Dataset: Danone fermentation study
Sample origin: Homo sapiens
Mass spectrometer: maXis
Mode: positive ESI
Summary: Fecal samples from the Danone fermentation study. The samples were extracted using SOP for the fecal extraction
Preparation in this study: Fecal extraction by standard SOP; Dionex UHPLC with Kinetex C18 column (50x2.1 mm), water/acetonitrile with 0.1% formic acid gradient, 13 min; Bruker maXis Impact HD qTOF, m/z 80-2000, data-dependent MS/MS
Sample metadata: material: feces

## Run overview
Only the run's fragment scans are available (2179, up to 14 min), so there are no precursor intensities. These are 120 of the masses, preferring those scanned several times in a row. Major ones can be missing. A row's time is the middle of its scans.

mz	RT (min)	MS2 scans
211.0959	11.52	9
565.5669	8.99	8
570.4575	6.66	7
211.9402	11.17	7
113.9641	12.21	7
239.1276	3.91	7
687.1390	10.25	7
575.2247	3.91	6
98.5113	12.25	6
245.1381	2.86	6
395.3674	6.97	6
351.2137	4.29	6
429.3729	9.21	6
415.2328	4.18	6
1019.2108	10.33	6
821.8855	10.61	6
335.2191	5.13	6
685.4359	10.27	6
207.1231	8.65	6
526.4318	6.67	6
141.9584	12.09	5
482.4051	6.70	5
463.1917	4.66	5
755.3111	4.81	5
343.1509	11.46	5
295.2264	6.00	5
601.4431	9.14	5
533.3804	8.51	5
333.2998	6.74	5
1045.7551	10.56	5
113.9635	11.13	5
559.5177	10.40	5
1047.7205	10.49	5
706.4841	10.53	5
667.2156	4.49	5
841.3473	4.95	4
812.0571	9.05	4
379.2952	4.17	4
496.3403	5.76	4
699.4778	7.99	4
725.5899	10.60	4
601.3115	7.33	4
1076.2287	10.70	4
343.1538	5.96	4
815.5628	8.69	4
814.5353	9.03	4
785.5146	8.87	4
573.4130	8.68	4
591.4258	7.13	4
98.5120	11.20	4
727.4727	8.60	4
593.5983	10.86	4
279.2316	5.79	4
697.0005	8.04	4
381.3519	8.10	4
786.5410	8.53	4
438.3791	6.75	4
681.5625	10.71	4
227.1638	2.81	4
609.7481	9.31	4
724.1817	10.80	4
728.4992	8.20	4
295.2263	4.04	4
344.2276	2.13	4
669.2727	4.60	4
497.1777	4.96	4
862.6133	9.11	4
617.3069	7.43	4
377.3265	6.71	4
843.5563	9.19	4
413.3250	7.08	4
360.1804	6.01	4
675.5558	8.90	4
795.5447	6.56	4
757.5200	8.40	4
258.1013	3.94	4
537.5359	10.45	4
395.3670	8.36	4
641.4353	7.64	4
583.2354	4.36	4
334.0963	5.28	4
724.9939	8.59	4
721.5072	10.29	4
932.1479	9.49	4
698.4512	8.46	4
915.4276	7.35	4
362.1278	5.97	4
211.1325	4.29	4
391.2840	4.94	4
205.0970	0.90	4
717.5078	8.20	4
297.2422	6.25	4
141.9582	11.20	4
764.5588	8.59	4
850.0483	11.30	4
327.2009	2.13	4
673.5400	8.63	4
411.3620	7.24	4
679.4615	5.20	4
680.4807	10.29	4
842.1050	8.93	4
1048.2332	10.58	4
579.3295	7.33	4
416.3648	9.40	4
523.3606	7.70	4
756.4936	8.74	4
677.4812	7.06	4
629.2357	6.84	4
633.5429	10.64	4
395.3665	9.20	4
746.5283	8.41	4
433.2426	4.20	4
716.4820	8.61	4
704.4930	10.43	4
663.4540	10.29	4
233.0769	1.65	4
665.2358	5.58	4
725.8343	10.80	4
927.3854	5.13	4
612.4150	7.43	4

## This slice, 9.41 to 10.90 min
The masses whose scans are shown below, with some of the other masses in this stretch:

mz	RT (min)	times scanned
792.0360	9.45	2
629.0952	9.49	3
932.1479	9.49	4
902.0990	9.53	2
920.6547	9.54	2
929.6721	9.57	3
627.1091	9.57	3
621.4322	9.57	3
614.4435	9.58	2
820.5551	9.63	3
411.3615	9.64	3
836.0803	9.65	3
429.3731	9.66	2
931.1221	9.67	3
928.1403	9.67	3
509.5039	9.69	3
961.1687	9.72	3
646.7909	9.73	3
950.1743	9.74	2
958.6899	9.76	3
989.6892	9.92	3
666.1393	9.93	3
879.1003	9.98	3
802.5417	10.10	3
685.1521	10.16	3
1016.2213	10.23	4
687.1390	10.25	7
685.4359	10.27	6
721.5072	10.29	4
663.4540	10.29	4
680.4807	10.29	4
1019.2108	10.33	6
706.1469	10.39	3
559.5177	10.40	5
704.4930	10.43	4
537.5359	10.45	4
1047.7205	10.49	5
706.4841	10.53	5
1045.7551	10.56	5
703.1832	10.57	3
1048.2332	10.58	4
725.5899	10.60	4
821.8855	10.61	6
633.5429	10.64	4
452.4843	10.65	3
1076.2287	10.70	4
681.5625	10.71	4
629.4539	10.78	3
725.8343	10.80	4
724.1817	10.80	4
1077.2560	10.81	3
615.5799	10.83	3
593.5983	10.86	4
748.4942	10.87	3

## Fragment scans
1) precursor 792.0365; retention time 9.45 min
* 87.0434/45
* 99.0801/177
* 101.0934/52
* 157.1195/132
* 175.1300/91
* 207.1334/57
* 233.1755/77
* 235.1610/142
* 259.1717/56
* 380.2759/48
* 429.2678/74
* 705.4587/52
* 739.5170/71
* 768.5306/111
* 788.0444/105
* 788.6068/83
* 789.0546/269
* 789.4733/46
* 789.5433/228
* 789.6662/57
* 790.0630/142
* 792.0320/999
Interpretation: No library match. No formula scored well. Small ions: 99.0801 C6H11O+, 87.0434 C4H7O2+.

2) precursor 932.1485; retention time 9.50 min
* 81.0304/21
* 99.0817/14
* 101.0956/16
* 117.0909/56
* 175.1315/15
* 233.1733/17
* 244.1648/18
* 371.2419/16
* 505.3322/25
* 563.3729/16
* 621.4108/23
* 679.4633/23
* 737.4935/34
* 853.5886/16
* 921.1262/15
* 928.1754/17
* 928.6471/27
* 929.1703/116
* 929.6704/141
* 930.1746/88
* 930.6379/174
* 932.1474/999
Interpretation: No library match. No formula scored well. Small ions: 117.0909 C6H13O2+, 101.0956 C6H13O+.

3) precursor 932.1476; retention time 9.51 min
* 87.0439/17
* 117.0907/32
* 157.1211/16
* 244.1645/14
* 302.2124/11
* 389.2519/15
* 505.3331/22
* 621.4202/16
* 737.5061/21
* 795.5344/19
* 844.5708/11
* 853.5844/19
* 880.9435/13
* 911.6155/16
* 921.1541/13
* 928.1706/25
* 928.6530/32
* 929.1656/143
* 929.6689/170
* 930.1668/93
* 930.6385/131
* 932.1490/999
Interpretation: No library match. No formula scored well. Small ions: 117.0907 C6H13O2+, 87.0439 C4H7O2+.

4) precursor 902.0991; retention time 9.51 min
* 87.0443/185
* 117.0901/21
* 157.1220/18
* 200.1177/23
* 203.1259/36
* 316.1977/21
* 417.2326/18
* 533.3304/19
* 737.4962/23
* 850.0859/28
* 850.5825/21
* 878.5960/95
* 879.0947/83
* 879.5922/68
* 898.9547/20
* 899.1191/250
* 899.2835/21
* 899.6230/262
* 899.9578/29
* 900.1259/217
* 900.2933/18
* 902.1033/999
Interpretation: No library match. No formula scored well. Small ions: 157.1220 C9H17O2+, 87.0443 C4H7O2+.

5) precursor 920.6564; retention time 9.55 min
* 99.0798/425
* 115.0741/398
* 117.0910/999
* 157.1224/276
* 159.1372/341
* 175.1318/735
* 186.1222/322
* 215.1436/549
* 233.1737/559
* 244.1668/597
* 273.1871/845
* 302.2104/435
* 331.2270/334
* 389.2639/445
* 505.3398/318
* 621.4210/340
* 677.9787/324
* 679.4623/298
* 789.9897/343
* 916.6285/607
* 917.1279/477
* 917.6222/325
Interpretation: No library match. No formula scored well. Small ions: 159.1372 C9H19O2+, 157.1224 C9H17O2+, 117.0910 C6H13O2+, 99.0798 C6H11O+.

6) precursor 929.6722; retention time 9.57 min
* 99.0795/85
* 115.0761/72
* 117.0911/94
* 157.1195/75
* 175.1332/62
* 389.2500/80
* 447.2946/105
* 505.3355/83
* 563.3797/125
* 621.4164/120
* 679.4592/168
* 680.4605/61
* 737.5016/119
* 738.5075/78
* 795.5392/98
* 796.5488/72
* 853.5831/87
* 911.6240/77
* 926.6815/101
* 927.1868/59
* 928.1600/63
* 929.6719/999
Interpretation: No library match. No formula scored well. Small ions: 117.0911 C6H13O2+.

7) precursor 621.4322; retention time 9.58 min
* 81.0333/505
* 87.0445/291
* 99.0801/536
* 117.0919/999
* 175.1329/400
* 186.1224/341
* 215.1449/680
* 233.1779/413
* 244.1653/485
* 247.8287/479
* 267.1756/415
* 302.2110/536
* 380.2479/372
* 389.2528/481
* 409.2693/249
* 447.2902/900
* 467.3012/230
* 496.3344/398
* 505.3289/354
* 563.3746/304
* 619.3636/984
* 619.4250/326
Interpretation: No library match. No formula scored well. Small ions: 99.0801 C6H11O+, 81.0333 C5H5O+.

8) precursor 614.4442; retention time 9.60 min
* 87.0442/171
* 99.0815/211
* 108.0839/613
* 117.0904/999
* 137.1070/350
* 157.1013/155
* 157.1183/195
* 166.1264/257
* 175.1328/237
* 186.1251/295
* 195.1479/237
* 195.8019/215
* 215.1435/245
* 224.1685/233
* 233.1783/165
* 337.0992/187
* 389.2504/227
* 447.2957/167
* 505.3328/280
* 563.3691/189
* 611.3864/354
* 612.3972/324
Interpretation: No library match. No formula scored well. Small ions: 157.1013 C12H13+, 137.1070 C8H13N2+, 117.0904 C6H13O2+, 87.0442 C4H7O2+.

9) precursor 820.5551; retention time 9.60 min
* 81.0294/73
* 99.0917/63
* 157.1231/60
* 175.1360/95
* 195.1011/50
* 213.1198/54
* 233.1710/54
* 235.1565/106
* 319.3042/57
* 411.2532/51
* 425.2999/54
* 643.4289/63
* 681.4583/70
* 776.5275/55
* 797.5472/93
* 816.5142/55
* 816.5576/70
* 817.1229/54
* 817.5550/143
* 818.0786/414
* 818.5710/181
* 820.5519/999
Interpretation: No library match. No formula scored well. Small ions: 99.0917 C5H11N2+.

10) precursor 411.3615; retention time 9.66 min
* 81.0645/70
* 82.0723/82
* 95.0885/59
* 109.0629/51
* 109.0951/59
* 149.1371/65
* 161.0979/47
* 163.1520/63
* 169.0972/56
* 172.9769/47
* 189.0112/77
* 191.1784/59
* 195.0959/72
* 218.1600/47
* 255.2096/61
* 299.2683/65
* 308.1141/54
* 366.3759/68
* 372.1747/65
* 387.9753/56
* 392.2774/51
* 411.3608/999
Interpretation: Best ion formula, uncertain: C29H47O+. This scan alone may not settle the call.

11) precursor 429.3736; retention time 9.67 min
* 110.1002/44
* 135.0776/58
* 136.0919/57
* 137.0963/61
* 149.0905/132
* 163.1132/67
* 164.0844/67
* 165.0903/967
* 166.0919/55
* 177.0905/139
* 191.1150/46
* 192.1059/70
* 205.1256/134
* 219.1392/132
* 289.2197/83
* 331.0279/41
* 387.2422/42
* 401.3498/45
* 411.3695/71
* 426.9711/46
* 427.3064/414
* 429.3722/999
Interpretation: Ion formula C29H49O2+; adduct and structure open. This scan alone may not settle the call.
Peak formulas, by exact mass:
m/z 429.3722 precursor
m/z 177.0905 C11H13O2+
m/z 165.0903 C10H13O2+
m/z 137.0963 C9H13O+

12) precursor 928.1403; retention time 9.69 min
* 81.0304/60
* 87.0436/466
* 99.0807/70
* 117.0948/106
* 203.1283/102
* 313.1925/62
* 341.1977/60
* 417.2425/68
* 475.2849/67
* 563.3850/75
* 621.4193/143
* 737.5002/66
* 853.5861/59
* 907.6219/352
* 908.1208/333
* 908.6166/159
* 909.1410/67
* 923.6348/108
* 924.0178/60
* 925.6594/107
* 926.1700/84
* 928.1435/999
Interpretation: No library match. No formula scored well. Small ions: 99.0807 C6H11O+, 87.0436 C4H7O2+.

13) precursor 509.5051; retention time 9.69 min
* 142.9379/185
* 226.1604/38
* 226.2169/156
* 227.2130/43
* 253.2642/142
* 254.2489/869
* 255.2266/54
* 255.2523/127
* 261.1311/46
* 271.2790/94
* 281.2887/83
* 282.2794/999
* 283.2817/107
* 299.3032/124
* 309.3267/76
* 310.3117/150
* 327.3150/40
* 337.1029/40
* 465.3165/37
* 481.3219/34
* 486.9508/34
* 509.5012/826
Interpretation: Best ion formula, uncertain: C32H65N2O2+. This scan alone may not settle the call.

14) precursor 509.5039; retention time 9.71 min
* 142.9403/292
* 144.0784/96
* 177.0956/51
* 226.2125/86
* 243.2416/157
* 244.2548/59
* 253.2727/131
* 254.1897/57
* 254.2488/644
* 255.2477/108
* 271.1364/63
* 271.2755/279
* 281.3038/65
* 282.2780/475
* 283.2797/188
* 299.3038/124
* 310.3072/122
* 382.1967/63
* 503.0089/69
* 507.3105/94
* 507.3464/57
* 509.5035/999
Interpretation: Best ion formula, uncertain: C32H65N2O2+.

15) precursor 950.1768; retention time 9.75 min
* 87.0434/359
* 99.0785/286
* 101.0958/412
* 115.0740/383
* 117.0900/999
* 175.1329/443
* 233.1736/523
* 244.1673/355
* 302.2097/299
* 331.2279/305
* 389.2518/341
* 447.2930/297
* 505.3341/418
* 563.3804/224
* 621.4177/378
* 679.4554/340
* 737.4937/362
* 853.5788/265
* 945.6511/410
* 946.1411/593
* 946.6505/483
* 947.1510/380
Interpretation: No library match. No formula scored well. Small ions: 101.0958 C6H13O+, 87.0434 C4H7O2+.

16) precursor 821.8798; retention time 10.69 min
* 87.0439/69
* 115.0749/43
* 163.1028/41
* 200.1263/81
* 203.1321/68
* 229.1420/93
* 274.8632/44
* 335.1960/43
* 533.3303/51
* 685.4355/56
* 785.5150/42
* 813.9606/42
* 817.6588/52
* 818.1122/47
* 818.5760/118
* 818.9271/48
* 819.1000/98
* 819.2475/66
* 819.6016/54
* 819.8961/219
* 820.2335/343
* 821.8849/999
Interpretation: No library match. No formula scored well. Small ions: 115.0749 C6H11O2+, 87.0439 C4H7O2+.

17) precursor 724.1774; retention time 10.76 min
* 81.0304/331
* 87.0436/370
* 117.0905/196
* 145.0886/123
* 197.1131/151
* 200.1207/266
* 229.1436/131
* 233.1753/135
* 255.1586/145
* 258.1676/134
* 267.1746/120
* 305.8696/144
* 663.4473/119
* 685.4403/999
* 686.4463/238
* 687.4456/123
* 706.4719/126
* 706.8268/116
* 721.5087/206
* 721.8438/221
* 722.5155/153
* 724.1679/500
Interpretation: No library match. No formula scored well. Small ions: 117.0905 C6H13O2+, 87.0436 C4H7O2+.

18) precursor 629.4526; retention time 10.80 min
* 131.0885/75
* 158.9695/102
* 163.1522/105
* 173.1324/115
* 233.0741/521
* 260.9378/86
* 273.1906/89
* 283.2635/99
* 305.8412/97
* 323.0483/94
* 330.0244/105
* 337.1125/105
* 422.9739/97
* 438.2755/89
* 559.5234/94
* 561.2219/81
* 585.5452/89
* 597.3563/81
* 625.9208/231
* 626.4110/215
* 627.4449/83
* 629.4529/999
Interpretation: Best ion formula, uncertain: C37H61N2O6+. This scan alone may not settle the call.

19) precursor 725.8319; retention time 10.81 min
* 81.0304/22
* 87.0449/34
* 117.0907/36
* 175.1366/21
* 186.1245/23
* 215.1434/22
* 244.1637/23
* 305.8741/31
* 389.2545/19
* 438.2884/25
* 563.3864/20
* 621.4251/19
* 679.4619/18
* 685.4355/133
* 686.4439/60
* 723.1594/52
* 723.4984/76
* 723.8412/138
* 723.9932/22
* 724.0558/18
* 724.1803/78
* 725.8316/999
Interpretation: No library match. No formula scored well. Small ions: 117.0907 C6H13O2+.

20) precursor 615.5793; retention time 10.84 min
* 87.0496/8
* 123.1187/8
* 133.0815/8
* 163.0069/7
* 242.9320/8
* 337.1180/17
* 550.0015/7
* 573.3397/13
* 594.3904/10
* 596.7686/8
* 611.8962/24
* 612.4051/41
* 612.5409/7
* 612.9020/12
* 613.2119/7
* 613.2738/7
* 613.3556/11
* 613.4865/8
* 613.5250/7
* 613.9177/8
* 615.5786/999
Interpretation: Best ion formula, uncertain: C38H76N2NaO2+. Another ion of the same compound would help confirm this.

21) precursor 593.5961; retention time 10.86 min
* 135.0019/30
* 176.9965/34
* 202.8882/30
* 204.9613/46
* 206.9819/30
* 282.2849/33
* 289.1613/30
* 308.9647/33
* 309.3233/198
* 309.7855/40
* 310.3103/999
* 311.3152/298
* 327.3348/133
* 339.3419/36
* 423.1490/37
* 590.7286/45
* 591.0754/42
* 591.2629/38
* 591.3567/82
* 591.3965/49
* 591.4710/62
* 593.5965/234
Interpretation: Tentatively CCCCCCCCCCCCCCCCCC(=O)NCCNC(=O)CCCCCCCCCCCCCCCCC or a related isomer (C38H76N2O2, [M+H]+). This scan alone may not settle the call.
Peak formulas, by exact mass:
m/z 593.5965 precursor
m/z 310.3103 C20H40NO+

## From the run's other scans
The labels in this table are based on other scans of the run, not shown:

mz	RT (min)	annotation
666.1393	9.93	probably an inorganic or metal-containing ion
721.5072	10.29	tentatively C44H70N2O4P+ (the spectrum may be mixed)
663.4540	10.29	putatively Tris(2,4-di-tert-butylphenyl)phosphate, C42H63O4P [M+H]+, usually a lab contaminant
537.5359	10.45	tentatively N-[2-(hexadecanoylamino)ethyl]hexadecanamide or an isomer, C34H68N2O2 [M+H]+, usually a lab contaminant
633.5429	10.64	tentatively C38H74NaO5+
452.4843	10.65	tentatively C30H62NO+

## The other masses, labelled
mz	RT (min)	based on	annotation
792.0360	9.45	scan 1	no label
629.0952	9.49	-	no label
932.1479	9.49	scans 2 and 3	no label
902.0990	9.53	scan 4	no label
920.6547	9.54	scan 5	no label
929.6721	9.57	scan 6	no label
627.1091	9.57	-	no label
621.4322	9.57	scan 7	no label
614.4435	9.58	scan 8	no label
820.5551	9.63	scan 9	no label
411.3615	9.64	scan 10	tentatively C29H47O+
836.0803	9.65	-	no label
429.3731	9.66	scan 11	probably C29H49O2+
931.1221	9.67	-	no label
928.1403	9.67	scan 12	no label
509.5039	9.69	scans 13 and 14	tentatively C32H65N2O2+
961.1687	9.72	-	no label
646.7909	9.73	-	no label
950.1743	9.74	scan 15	no label
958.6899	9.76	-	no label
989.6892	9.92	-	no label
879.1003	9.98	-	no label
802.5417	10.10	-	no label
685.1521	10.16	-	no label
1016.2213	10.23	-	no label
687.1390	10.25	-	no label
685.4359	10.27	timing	probably [M+Na]+ of the molecule that gives 663.4540 (putatively Tris(2,4-di-tert-butylphenyl)phosphate), usually a lab contaminant
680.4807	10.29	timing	probably [M+NH4]+ of the molecule that gives 663.4540 (putatively Tris(2,4-di-tert-butylphenyl)phosphate), usually a lab contaminant
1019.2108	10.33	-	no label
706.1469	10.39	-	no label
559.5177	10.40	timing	probably [M+Na]+ of the molecule that gives 537.5359 (tentatively N-[2-(hexadecanoylamino)ethyl]hexadecanamide or an isomer), usually a lab contaminant
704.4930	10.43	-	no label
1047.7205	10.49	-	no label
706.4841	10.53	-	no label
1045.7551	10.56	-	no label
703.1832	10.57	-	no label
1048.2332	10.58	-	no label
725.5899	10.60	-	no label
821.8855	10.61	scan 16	no label
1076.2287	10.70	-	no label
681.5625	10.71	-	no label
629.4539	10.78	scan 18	tentatively C37H61N2O6+
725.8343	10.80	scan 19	no label
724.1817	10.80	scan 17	no label
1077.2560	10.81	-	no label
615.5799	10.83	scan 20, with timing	probably [M+Na]+ of the molecule that gives 593.5983 (C38H76N2O2), usually a lab contaminant
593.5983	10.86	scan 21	tentatively CCCCCCCCCCCCCCCCCC(=O)NCCNC(=O)CCCCCCCCCCCCCCCCC or an isomer, C38H76N2O2 [M+H]+, usually a lab contaminant
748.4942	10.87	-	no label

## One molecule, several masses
- At 10.29 min, 3 masses probably come from one molecule, putatively Tris(2,4-di-tert-butylphenyl)phosphate (C42H63O4P), usually a lab contaminant: 663.4540 [M+H]+, 685.4359 [M+Na]+ and 680.4807 [M+NH4]+.
- At 10.45 min, 2 masses probably come from one molecule, tentatively N-[2-(hexadecanoylamino)ethyl]hexadecanamide or an isomer (C34H68N2O2), usually a lab contaminant: 537.5359 [M+H]+ and 559.5177 [M+Na]+.
- At 10.86 min, 2 masses probably come from one molecule, tentatively CCCCCCCCCCCCCCCCCC(=O)NCCNC(=O)CCCCCCCCCCCCCCCCC or an isomer (C38H76N2O2), usually a lab contaminant: 593.5983 [M+H]+ and 615.5799 [M+Na]+.